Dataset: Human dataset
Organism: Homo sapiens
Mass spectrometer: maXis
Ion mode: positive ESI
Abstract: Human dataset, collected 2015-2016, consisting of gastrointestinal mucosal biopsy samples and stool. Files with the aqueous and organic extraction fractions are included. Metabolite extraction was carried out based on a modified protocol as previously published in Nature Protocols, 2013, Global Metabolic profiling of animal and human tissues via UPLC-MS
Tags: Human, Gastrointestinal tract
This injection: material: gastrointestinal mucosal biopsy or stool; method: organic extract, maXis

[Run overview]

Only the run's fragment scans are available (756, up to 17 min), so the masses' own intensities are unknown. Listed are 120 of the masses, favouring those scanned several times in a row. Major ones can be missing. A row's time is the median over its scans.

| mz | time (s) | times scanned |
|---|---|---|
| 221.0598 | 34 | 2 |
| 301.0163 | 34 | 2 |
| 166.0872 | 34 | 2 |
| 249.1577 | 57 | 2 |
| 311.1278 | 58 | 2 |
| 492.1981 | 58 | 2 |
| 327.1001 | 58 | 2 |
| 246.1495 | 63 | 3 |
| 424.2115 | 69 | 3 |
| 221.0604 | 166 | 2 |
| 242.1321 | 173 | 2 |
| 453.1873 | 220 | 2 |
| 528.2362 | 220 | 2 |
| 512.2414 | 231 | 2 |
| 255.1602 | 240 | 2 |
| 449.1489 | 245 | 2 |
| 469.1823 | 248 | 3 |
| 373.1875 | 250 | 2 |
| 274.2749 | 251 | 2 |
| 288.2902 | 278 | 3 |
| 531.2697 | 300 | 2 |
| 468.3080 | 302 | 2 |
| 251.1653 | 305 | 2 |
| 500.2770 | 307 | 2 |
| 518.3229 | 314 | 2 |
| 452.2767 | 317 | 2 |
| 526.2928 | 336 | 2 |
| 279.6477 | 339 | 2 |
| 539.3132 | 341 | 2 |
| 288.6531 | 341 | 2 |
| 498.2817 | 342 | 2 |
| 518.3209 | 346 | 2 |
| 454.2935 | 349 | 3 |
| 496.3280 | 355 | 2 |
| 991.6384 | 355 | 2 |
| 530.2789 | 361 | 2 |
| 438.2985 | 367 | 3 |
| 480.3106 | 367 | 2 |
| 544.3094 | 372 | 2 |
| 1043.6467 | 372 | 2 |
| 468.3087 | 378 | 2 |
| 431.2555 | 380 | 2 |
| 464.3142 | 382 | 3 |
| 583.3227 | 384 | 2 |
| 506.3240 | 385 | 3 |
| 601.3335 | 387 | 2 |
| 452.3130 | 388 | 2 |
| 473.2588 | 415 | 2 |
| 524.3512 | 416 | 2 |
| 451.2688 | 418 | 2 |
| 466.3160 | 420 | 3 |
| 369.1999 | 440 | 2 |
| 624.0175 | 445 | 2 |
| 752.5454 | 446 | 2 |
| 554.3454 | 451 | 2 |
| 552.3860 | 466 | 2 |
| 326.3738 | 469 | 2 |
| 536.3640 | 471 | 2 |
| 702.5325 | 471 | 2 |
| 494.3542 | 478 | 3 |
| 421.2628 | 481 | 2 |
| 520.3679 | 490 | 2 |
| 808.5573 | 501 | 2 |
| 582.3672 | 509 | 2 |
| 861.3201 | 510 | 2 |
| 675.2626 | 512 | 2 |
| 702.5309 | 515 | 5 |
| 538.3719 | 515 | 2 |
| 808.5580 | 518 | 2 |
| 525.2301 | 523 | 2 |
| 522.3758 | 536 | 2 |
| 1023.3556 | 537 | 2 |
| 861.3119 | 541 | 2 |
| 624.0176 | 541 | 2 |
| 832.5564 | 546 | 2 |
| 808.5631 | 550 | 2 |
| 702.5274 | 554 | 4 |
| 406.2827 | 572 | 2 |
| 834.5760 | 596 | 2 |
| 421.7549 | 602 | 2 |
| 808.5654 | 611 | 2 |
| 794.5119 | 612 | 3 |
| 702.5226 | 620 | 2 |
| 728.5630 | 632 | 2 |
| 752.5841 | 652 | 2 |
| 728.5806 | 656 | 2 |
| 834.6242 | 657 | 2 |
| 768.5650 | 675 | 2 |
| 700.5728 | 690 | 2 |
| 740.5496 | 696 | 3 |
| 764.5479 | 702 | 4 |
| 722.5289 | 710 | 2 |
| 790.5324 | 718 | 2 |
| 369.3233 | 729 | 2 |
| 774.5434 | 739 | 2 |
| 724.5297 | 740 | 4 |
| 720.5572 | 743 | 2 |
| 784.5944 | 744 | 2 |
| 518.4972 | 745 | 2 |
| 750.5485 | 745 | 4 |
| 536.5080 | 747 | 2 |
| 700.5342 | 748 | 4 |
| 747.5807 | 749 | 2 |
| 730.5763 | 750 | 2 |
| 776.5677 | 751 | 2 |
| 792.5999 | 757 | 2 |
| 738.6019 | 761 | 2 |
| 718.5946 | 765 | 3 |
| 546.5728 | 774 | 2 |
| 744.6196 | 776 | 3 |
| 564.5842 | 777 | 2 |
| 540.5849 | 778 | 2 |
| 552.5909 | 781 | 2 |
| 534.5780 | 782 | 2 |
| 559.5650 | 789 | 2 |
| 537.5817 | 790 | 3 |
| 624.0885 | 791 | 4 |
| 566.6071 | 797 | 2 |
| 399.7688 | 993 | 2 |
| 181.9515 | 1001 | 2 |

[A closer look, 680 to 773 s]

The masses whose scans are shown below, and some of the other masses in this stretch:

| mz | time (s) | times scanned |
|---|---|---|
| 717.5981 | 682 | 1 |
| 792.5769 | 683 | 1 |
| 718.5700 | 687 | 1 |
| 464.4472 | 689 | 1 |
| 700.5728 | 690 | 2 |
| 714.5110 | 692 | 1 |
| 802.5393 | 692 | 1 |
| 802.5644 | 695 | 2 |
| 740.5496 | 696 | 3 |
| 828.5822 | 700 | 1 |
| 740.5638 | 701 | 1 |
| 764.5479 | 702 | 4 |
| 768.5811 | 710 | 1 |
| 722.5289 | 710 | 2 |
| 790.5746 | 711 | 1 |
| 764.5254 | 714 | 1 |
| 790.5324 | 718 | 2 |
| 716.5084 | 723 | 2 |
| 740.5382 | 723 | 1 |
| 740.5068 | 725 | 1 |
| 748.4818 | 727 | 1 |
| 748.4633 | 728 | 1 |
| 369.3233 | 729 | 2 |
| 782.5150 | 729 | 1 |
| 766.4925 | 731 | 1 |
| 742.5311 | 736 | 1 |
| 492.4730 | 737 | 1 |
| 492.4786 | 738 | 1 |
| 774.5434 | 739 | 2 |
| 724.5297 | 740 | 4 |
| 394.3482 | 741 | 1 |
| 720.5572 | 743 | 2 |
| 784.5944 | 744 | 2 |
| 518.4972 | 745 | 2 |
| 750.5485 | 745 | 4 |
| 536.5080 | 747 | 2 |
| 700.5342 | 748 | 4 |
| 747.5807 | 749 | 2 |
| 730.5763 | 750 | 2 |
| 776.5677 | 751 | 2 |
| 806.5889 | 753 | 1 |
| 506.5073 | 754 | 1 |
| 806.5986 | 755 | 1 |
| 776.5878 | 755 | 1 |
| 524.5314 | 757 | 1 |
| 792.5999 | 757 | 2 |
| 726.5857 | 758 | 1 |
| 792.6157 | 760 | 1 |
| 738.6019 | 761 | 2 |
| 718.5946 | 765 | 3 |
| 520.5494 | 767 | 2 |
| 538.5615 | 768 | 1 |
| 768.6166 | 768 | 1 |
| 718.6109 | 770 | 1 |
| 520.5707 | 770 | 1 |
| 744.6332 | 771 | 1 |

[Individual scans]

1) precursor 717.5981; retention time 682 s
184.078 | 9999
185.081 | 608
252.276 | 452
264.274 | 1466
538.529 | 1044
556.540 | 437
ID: Ion formula probably C40H81N2O8+. Some main peaks are unassigned, so the spectrum may be mixed.

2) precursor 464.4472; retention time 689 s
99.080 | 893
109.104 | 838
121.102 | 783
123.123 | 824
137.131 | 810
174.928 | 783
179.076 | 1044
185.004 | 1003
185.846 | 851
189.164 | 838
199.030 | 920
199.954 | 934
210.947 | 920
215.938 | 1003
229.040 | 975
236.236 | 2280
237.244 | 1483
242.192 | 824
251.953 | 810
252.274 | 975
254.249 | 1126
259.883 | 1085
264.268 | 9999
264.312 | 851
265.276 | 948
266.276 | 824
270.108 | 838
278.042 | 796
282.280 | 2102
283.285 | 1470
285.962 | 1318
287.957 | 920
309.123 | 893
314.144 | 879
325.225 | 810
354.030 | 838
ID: ceramide; Cer 18:1;O2/12:0; C30H59NO3; [M+H-H2O]+. Double-bond positions are not determined.
Peak assignments:
99.080 C6H11O+
121.102 C9H13+
137.131 C10H17+
189.164 C14H21+
236.236 C16H30N+
254.249 C16H32NO+
264.268 C18H34N+
282.280 C18H36NO+

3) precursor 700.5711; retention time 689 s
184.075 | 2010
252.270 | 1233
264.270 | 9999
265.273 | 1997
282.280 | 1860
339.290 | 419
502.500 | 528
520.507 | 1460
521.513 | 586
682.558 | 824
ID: HexCer 18:1;O2/16:0, C40H77NO8, [M+H]+; hexosylceramide by its class-specific fragments. Double-bond positions are not determined.
Peak assignments:
252.270 C17H34N+
282.280 C18H36NO+
339.290 C21H39O3+
502.500 C34H64NO+
520.507 C34H66NO2+
682.558 C40H76NO7+

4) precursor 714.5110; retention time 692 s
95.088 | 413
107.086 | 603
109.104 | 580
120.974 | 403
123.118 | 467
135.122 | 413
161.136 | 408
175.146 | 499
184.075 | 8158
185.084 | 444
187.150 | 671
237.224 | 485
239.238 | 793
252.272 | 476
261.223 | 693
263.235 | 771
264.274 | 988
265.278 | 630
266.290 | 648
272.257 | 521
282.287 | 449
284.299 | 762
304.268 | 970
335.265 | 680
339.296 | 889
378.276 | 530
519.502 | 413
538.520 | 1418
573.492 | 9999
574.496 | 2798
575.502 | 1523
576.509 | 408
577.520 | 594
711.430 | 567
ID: Ion formula probably C39H73NO8P+.

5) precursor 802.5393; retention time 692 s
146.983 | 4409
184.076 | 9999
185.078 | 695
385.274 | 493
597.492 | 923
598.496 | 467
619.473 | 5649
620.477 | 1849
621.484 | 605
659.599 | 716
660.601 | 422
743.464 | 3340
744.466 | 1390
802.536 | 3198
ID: Composition C44H78NNaO8P+; not identified further. Class: Glycerophospholipids.
Peak assignments:
146.983 C4H4O4P+
184.076 C12H10NO+
385.274 C25H37O3+
743.464 C41H69NaO8P+
802.536 C44H78NNaO8P+ (precursor)

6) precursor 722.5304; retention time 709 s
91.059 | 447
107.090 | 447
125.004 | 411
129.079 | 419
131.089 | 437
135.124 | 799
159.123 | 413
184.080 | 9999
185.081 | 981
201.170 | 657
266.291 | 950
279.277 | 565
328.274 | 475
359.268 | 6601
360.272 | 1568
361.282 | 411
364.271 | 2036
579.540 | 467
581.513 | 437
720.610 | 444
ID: A weak lead: PS O-32:0, C38H76NO9P, [M+H]+.
Peak assignments:
184.080 C5H14NO6+
359.268 C20H40O3P+
364.271 C18H38NO6+
581.513 C36H69O5+

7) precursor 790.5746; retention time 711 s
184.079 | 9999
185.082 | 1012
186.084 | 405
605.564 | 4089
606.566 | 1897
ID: Ion formula probably C46H81NO7P+. A better scan would help confirm this. Some main peaks are unassigned, so the spectrum may be mixed.

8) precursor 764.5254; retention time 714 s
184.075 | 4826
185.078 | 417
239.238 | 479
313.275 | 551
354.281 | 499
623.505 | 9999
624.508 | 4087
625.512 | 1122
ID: Composition C43H75NO8P+; not identified further. Class: Glycerophospholipids.
Peak assignments:
184.075 C12H10NO+
239.238 C16H31O+
623.505 C41H67O4+

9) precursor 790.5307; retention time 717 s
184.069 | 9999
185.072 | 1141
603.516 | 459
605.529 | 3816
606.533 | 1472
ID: Ion formula probably C45H77NO8P+. A better scan would help confirm this. Some main peaks are unassigned, so the spectrum may be mixed.

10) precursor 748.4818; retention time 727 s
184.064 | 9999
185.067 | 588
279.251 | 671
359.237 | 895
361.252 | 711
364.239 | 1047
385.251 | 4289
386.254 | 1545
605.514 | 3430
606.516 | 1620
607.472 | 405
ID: Ion formula probably C42H71NO8P+.
Peak assignments:
359.237 C26H31O+
605.514 C38H69O5+
607.472 C40H63O4+

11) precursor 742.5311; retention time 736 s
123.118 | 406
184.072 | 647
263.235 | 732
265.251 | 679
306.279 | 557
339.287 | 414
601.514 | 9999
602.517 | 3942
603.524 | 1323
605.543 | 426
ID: Composition C41H77NO8P+; not identified further. Class: Glycerophospholipids.
Peak assignments:
123.118 C9H15+
184.072 C5H15NO4P+
263.235 C18H31O+
265.251 C18H33O+
306.279 C20H36NO+
339.287 C21H39O3+
601.514 C39H69O4+

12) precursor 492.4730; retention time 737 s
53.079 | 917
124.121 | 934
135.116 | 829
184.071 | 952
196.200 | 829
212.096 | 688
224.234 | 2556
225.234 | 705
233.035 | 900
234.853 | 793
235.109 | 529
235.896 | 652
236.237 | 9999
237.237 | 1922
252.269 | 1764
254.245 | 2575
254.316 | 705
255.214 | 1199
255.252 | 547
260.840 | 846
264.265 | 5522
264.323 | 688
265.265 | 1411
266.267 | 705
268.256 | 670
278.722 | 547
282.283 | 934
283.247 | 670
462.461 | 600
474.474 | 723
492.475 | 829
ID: Composition C32H62NO2+; not identified further. A better scan would help confirm this.
Peak assignments:
135.116 C10H15+
236.237 C16H30N+
252.269 C17H34N+
254.245 C16H32NO+
492.475 C32H62NO2+ (precursor)

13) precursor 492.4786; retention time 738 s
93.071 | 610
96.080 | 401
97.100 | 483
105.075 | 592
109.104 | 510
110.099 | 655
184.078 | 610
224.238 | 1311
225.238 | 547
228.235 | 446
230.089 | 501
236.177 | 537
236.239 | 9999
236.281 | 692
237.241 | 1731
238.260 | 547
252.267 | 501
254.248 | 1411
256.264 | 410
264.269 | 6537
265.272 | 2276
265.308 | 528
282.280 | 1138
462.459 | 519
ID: [M+H-H2O]+ of Cer 32:1;O2, C32H63NO3 (rule-based lipid annotation).
Peak assignments:
93.071 C7H9+
96.080 C6H10N+
97.100 C7H13+
224.238 C15H30N+
252.267 C17H34N+
254.248 C16H32NO+
256.264 C16H34NO+
264.269 C18H34N+
282.280 C18H36NO+

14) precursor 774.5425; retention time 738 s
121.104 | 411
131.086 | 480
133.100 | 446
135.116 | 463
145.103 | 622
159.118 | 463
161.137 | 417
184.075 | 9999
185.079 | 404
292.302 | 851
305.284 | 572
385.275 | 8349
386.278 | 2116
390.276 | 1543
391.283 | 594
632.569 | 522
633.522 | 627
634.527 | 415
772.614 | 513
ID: Composition C45H77NO7P+; not identified further. Class: Glycerophospholipids.
Peak assignments:
131.086 C10H11+
133.100 C10H13+
135.116 C10H15+
159.118 C12H15+
184.075 C12H10NO+
305.284 C21H37O+
391.283 C24H39O4+
632.569 C44H74NO+
633.522 C43H69O3+
634.527 C39H73NO3P+

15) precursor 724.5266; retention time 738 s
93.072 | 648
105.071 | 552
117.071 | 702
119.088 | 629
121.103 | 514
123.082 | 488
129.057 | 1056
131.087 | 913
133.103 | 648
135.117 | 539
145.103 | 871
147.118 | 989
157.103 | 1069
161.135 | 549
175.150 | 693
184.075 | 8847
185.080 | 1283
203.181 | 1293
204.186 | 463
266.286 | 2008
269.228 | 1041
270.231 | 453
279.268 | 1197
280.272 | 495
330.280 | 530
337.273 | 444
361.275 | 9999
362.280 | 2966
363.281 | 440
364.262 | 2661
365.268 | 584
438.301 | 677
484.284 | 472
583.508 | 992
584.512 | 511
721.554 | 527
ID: Composition C41H75NO7P+; not identified further. Class: Glycerophospholipids.
Peak assignments:
105.071 C8H9+
135.117 C10H15+
184.075 C12H10NO+
279.268 C19H35O+
330.280 C22H36NO+
337.273 C21H37O3+
361.275 C23H37O3+
484.284 C25H43NO6P+
583.508 C39H67O3+
584.512 C35H71NO3P+

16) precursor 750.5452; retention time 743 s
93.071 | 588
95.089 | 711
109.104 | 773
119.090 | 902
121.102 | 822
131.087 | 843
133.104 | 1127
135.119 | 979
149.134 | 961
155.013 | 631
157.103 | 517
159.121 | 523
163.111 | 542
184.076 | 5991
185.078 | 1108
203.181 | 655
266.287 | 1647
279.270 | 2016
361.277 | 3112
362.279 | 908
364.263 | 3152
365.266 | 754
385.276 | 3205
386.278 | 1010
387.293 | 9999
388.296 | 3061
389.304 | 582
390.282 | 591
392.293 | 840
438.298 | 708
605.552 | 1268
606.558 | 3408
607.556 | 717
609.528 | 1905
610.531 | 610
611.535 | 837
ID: Composition C43H77NO7P+; not identified further. Class: Glycerophospholipids.
Peak assignments:
93.071 C7H9+
121.102 C9H13+
163.111 C11H15O+
184.076 C12H10NO+
279.270 C19H35O+
389.304 C25H41O3+
438.298 C21H45NO6P+
606.558 C42H72NO+

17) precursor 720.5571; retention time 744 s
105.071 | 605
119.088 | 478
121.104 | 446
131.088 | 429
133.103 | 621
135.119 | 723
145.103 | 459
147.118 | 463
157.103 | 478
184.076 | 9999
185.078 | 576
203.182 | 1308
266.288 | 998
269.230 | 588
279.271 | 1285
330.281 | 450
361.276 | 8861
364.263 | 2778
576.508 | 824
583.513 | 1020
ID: Probably PC 31:0, C39H78NO8P, as [M+H]+. A better scan would help confirm this.
Peak assignments:
184.076 C12H10NO+
576.508 C33H71NO4P+

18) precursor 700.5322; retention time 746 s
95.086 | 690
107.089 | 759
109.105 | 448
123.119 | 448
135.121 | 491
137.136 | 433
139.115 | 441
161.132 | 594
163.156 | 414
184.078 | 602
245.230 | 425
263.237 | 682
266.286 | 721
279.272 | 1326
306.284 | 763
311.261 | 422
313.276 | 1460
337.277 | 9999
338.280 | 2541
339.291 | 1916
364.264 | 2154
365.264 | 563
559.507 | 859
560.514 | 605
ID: Composition C39H75NO7P+; not identified further. Class: Glycerophospholipids.
Peak assignments:
95.086 C7H11+
161.132 C12H17+
263.237 C18H31O+
364.264 C25H34NO+
559.507 C37H67O3+
560.514 C33H71NO3P+

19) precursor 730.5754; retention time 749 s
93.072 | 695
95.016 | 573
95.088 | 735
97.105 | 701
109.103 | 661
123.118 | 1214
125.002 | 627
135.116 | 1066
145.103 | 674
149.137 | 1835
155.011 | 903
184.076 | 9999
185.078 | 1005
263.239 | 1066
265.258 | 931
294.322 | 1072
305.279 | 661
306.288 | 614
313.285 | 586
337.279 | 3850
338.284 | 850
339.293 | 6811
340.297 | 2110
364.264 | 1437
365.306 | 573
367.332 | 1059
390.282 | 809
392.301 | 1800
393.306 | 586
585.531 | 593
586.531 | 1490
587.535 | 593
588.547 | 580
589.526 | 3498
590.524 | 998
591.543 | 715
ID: Ion formula probably C41H81NO7P+. Class: Glycerophospholipids.
Peak assignments:
135.116 C10H15+
184.076 C12H10NO+
364.264 C25H34NO+
367.332 C27H43+
586.531 C35H73NO3P+
588.547 C35H75NO3P+
590.524 C34H73NO4P+
591.543 C35H76O4P+

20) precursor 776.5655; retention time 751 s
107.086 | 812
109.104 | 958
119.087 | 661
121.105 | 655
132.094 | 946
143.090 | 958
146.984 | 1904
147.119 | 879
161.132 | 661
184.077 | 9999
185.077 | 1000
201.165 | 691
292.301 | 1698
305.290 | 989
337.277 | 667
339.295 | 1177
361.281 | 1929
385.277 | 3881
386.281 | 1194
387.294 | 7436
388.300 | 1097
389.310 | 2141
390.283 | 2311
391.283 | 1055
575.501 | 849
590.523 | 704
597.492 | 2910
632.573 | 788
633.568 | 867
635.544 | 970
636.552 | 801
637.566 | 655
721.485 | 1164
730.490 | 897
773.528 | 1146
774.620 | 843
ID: By mass alone: 161.132 C12H17+, 107.086 C8H11+. No confident formula. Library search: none.

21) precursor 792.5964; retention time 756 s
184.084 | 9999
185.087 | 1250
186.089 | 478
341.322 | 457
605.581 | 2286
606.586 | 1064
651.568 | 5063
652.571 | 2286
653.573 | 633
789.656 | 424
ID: Ion formula probably C46H83NO7P+.
Peak assignments:
341.322 C25H41+
651.568 C44H75O3+

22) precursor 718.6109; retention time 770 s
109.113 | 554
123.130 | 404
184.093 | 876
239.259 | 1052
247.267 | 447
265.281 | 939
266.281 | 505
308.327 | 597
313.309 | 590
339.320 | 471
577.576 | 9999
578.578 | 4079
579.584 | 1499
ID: Formula candidates: C48H80NO3+, score 0.40. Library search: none.

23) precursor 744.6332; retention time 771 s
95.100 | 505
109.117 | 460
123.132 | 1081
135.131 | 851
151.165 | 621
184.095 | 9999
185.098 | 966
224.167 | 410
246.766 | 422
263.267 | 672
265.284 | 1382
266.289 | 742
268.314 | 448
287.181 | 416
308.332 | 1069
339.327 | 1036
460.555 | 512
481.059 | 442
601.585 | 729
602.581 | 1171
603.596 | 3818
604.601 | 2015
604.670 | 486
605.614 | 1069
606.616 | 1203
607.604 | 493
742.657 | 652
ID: Formula candidates: C43H86NO8+, score 0.58. The first would be C43H85NO8 as [M+H]+. If C43H86NO8+: fragment formulas: 607.604 C40H79O3+, 606.616 C40H80NO2+, 604.601 C40H78NO2+, 602.581 C40H76NO2+, 601.585 C41H77O2+, 339.327 C22H43O2+, 308.332 C21H42N+, 184.095 C9H14NO3+. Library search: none.

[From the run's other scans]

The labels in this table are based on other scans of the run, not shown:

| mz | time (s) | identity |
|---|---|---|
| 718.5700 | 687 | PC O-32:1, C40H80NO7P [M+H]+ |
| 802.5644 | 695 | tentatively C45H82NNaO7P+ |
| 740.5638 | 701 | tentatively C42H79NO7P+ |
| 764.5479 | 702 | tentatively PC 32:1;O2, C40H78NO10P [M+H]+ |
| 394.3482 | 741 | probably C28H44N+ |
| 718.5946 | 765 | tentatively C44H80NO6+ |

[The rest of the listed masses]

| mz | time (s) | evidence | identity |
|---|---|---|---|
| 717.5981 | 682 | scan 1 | tentatively C40H81N2O8+ (the spectrum may be mixed) |
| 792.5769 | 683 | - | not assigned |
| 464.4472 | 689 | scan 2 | Cer 18:1;O2/12:0, C30H59NO3 [M+H-H2O]+ |
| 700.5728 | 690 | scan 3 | HexCer 18:1;O2/16:0, C40H77NO8 [M+H]+ |
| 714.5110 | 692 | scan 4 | tentatively C39H73NO8P+ |
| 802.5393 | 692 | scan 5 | C44H78NNaO8P+ |
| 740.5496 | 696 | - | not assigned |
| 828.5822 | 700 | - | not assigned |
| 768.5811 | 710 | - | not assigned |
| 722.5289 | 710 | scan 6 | tentatively PS O-32:0, C38H76NO9P [M+H]+ |
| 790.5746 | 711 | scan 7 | tentatively C46H81NO7P+ (the spectrum may be mixed) |
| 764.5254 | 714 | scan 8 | C43H75NO8P+ |
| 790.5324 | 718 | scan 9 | tentatively C45H77NO8P+ (the spectrum may be mixed) |
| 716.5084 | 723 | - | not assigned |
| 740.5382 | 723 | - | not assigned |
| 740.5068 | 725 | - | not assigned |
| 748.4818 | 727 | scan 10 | tentatively C42H71NO8P+ |
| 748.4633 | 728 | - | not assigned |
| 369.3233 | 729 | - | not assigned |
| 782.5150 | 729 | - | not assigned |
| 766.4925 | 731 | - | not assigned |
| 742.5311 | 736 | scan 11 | C41H77NO8P+ |
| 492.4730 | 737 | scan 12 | probably C32H62NO2+ |
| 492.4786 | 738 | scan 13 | Cer 32:1;O2, C32H63NO3 [M+H-H2O]+ |
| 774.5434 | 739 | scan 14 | C45H77NO7P+ |
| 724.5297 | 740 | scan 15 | C41H75NO7P+ |
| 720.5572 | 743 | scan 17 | likely PC 31:0, C39H78NO8P [M+H]+ |
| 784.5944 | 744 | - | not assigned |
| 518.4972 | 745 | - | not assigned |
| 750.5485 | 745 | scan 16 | C43H77NO7P+ |
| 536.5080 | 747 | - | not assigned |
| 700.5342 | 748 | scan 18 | C39H75NO7P+ |
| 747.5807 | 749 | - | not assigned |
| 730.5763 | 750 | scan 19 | tentatively C41H81NO7P+ |
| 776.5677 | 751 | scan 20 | not assigned |
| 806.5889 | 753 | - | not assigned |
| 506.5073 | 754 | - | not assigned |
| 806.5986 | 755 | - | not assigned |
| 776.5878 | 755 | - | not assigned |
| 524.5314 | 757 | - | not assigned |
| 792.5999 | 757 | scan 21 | tentatively C46H83NO7P+ |
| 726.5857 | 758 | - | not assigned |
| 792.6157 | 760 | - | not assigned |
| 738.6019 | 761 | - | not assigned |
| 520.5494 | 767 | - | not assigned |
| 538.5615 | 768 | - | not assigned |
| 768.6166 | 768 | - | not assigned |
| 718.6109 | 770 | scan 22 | not assigned |
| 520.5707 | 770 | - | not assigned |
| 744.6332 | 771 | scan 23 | not assigned |